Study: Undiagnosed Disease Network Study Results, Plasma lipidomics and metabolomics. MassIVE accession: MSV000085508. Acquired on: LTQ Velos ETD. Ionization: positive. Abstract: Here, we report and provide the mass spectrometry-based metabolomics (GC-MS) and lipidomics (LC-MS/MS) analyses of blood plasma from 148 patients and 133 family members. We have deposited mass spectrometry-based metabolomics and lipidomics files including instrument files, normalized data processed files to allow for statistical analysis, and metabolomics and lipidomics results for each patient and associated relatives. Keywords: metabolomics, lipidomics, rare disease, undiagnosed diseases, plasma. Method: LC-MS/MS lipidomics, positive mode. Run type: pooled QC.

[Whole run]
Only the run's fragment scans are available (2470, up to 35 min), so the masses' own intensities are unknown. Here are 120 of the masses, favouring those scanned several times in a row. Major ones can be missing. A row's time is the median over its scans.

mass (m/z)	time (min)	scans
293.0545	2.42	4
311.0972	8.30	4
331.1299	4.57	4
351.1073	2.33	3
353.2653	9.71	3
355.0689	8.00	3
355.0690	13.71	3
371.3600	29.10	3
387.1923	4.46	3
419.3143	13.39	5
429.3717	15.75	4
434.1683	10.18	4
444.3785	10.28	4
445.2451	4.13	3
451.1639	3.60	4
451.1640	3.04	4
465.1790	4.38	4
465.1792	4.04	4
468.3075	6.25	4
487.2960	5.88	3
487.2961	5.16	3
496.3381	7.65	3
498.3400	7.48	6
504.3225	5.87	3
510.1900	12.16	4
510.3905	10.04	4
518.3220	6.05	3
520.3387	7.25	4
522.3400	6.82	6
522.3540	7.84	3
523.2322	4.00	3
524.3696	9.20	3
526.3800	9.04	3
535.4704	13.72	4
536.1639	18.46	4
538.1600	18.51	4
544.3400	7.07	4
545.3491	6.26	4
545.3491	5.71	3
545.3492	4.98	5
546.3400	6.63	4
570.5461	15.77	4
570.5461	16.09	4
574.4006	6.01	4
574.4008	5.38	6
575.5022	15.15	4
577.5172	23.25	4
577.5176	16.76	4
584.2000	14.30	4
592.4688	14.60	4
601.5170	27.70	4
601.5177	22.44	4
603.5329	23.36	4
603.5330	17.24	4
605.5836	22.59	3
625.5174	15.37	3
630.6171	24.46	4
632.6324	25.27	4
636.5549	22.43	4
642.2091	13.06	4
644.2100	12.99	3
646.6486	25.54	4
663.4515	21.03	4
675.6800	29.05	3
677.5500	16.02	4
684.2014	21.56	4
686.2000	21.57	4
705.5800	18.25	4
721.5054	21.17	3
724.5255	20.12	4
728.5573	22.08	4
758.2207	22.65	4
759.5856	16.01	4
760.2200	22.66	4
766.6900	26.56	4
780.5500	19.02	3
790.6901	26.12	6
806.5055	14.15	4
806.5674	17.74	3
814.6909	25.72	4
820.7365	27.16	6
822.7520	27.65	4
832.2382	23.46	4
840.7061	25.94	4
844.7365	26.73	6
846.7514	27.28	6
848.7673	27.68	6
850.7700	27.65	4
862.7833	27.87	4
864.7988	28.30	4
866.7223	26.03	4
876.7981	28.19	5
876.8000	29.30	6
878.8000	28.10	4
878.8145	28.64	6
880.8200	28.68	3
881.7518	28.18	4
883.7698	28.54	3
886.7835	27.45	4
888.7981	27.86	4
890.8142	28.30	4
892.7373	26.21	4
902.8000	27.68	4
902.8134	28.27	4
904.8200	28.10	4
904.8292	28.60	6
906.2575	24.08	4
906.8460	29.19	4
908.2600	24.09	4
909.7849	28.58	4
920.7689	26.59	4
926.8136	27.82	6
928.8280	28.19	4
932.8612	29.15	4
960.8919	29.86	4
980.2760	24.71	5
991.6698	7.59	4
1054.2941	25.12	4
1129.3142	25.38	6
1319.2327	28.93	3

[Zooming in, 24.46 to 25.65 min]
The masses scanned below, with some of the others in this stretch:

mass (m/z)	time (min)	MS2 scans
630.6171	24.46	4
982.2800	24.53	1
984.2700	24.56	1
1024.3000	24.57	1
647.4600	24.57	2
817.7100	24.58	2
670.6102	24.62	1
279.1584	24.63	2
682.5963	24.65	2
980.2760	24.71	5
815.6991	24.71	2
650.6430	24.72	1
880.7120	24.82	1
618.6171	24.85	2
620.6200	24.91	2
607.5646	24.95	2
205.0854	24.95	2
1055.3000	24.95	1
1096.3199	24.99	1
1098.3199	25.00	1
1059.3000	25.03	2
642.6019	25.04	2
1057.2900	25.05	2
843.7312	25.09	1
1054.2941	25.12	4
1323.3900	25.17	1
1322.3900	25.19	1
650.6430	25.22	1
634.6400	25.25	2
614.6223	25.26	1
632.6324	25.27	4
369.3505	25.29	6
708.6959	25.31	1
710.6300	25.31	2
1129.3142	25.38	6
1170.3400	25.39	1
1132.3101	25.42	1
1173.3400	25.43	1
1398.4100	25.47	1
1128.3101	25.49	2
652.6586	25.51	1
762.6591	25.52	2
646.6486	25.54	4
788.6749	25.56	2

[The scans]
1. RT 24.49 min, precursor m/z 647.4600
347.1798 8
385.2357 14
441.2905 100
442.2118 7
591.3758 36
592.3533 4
Tentatively Irgafos 168, CC(C)(C)c1ccc(OP(Oc2ccc(C(C)(C)C)cc2C(C)(C)C)Oc2ccc(C(C)(C)C)cc2C(C)(C)C)c(C(C)(C)C)c1 (C42H63O3P, [M+H]+). This scan alone may not settle the call. Confidence 0.65.
Possible structures for C42H63O3P [M+H]+ (probability):
Irgafos 168, CC(C)(C)c1ccc(OP(Oc2ccc(C(C)(C)C)cc2C(C)(C)C)Oc2ccc(C(C)(C)C)cc2C(C)(C)C)c(C(C)(C)C)c1 0.65
not listed 0.35

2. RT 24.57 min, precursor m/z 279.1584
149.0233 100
Likely formula C16H22O4 ([M+H]+, ion C16H23O4+). Confidence 0.87. Class: Benzene and substituted derivatives.
Possible structures for C16H22O4 [M+H]+ (probability):
Dibutyl phthalate, CCCCOC(=O)c1ccccc1C(=O)OCCCC 0.29
Diisobutyl phthalate, CC(C)COC(=O)c1ccccc1C(=O)OCC(C)C 0.07
Octyl hydrogen phthalate, CCCCCCCCOC(=O)c1ccccc1C(=O)O 0.07
not listed 0.57

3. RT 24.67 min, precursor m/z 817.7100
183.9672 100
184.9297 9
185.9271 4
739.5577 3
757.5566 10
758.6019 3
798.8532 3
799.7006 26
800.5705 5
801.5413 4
Precursor loses H2O to 799.7006. Best ion formula, uncertain: C47H98N2O6P+. This scan alone may not settle the call.

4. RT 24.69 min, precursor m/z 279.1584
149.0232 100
Likely formula C16H22O4 ([M+H]+, ion C16H23O4+). Confidence 0.95. Class: Benzene and substituted derivatives.
Possible structures for C16H22O4 [M+H]+ (probability):
Dibutyl phthalate, CCCCOC(=O)c1ccccc1C(=O)OCCCC 0.29
Octyl hydrogen phthalate, CCCCCCCCOC(=O)c1ccccc1C(=O)O 0.07
Diisobutyl phthalate, CC(C)COC(=O)c1ccccc1C(=O)OCC(C)C 0.07
not listed 0.57

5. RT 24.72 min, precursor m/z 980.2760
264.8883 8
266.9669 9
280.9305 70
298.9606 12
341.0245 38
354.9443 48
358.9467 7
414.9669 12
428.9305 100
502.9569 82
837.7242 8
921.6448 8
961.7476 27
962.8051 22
Likely siloxane background ion. This scan alone may not settle the call. Confidence 0.93.

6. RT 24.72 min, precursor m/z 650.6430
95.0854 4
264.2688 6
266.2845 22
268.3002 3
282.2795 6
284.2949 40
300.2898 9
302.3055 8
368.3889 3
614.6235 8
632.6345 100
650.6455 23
Precursor loses H2O to 632.6345. Tentatively the lipid Cer 42:1;O2 (C42H83NO3, [M+H]+). Confidence 0.67.

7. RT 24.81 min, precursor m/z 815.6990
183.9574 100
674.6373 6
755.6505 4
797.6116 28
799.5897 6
Best ion formula, uncertain: C47H96N2O6P+. This scan alone may not settle the call.

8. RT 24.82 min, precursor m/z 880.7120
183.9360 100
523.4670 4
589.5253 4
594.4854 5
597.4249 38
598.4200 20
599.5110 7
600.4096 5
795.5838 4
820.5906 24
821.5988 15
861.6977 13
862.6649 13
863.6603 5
The ion is C52H99NO7P+. This scan alone may not settle the call.

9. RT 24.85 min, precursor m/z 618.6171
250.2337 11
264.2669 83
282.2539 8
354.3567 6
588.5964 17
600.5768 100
Cer 18:1;O2/23:0, C41H81NO3, [M+H-H2O]+; ceramide by its class-specific fragments.

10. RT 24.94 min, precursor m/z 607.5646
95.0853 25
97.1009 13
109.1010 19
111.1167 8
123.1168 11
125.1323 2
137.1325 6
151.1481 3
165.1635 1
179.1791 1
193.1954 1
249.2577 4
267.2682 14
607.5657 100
The ion is C39H75O4+. Confidence 1.00. Class: Glycerolipids.

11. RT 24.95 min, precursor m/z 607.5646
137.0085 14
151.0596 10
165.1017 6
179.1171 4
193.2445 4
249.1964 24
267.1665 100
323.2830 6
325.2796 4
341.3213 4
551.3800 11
The ion is C39H75O4+. This scan alone may not settle the call.

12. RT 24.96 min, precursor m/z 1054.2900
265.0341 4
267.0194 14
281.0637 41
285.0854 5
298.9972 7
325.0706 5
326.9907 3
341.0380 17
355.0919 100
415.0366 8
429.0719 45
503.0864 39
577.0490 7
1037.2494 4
Likely siloxane background ion. This scan alone may not settle the call. Confidence 0.93.

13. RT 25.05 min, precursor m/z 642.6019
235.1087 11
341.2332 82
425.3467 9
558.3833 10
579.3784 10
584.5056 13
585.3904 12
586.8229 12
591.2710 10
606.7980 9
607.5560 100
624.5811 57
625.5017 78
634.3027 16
Best ion formula, uncertain: C39H80NO5+.

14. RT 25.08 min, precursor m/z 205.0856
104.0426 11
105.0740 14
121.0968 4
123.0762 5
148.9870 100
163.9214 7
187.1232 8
Best ion formula, uncertain: C12H13O3+. This scan alone may not settle the call. Some main peaks are unassigned, so the spectrum may be mixed.

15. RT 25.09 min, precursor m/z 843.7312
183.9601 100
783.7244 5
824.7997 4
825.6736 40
Best ion formula, uncertain: C49H100N2O6P+. This scan alone may not settle the call. Some main peaks are unassigned, so the spectrum may be mixed.

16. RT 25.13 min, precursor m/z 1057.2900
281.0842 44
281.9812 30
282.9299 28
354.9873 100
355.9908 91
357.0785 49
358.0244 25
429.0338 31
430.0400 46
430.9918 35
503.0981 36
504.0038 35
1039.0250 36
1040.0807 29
Likely siloxane background ion. This scan alone may not settle the call. Confidence 0.93.

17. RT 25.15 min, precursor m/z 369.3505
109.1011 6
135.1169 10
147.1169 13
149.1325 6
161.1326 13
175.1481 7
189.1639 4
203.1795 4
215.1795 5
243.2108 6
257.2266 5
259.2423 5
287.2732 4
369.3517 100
The ion is C27H45+. Confidence 1.00. Class: Steroids and steroid derivatives.

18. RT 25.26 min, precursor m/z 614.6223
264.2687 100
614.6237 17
Tentatively the lipid Cer 42:1;O2 (C42H83NO3, [M+H-2H2O]+). Confidence 0.59.

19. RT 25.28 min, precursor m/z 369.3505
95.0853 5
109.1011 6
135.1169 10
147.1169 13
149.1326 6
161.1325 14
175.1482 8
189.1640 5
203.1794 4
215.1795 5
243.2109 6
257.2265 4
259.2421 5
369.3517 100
The ion is C27H45+. Confidence 1.00. Class: Steroids and steroid derivatives.

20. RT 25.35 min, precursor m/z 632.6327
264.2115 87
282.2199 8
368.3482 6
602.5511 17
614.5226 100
The ion is C42H82NO2+. This scan alone may not settle the call. Some main peaks are unassigned, so the spectrum may be mixed.

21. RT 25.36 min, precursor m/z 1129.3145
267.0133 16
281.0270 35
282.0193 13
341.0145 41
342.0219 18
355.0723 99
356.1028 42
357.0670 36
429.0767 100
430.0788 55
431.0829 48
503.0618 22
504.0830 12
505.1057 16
Likely siloxane background ion. This scan alone may not settle the call. Confidence 0.93.

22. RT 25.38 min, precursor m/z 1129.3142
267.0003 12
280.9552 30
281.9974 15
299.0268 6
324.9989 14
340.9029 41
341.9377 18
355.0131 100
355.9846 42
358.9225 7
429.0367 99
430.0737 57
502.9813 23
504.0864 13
Likely siloxane background ion. This scan alone may not settle the call. Confidence 0.93.

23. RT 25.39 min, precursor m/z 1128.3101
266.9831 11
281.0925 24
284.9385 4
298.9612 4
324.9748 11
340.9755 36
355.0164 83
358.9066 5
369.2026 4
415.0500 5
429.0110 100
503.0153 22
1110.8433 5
Likely siloxane background ion. This scan alone may not settle the call. Confidence 0.93.

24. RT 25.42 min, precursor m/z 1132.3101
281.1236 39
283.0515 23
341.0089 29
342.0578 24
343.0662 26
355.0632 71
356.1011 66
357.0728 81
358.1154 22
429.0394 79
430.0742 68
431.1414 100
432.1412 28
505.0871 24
Likely siloxane background ion. This scan alone may not settle the call. Confidence 0.93.

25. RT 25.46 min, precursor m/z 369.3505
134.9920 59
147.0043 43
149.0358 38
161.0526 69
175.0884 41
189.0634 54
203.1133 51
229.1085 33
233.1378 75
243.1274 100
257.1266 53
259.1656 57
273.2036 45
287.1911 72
The ion is C27H45+. This scan alone may not settle the call. Some main peaks are unassigned, so the spectrum may be mixed.

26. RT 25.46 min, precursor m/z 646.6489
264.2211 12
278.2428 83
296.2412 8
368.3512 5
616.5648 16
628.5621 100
Likely inorganic or metal-containing ion. This scan alone may not settle the call. Confidence 0.78.

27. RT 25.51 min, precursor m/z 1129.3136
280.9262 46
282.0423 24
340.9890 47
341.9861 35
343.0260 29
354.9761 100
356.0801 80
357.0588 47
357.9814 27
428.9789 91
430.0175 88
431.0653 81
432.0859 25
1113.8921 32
Likely siloxane background ion. This scan alone may not settle the call. Confidence 0.93.

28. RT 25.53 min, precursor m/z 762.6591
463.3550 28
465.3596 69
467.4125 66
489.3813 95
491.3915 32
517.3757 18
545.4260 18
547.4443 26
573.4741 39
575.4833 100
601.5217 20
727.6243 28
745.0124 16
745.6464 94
Precursor loses H2O + NH3 to 727.6243. The ion is C47H88NO6+.

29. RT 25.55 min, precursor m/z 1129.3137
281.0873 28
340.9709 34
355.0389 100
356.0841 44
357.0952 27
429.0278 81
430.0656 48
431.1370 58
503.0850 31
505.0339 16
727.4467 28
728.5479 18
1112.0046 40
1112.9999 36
Likely siloxane background ion. This scan alone may not settle the call. Confidence 0.93.

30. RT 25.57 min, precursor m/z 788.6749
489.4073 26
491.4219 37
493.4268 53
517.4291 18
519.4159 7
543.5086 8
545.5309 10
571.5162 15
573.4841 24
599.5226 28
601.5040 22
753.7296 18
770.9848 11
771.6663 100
Best ion formula, uncertain: C49H90NO6+.

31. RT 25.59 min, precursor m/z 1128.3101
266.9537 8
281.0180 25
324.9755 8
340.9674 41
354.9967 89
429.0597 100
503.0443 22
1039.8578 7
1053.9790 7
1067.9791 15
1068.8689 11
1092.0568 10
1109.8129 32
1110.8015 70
Likely siloxane background ion. This scan alone may not settle the call. Confidence 0.90.

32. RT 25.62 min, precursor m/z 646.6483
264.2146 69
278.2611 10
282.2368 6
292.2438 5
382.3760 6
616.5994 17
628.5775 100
The ion is C43H84NO2+. This scan alone may not settle the call. Some main peaks are unassigned, so the spectrum may be mixed.

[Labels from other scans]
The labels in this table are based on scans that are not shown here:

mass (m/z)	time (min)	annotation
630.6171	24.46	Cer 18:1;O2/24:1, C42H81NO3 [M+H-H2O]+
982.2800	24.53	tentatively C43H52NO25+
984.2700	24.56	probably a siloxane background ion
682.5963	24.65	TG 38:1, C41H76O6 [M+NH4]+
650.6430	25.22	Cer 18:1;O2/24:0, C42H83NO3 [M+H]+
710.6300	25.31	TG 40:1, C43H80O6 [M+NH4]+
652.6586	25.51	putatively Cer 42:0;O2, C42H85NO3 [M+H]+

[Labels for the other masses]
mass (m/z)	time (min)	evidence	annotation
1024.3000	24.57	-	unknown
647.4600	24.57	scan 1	tentatively Irgafos 168, C42H63O3P [M+H]+, usually a lab contaminant
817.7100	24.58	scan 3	tentatively C47H98N2O6P+
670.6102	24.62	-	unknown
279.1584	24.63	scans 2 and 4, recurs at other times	probably C16H22O4 [M+H]+ (perhaps background, or a peak's tail)
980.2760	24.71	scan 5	probably a siloxane background ion
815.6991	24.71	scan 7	tentatively C47H96N2O6P+
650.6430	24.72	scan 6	tentatively Cer 42:1;O2, C42H83NO3 [M+H]+
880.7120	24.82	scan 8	probably C52H99NO7P+
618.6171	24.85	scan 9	Cer 18:1;O2/23:0, C41H81NO3 [M+H-H2O]+
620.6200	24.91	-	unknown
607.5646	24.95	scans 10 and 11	C39H75O4+
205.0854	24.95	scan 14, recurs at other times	tentatively C12H13O3+ (the spectrum may be mixed) (perhaps background, or a peak's tail)
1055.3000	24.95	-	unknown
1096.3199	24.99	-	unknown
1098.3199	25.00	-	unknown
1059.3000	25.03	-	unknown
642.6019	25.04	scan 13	tentatively C39H80NO5+
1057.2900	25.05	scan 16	probably a siloxane background ion
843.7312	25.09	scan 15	tentatively C49H100N2O6P+ (the spectrum may be mixed)
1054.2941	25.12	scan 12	probably a siloxane background ion
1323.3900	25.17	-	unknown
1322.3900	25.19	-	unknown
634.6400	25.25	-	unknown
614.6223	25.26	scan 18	tentatively Cer 42:1;O2, C42H83NO3 [M+H-2H2O]+
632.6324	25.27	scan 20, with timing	probably [M+H-H2O]+ of the molecule that gives 650.6430 (Cer 18:1;O2/24:0)
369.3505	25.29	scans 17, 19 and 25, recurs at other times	C27H45+ (perhaps background, or a peak's tail)
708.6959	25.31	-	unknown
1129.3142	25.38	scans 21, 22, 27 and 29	probably a siloxane background ion
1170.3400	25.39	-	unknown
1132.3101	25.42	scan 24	probably a siloxane background ion
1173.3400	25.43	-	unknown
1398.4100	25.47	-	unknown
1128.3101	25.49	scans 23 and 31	probably a siloxane background ion
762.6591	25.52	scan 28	probably C47H88NO6+
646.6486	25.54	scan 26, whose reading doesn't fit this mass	unknown
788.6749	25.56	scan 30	tentatively C49H90NO6+

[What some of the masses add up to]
- At 25.22 min, 2 masses probably come from one molecule, Cer 18:1;O2/24:0 (C42H83NO3): 650.6430 [M+H]+ and 632.6324 [M+H-H2O]+.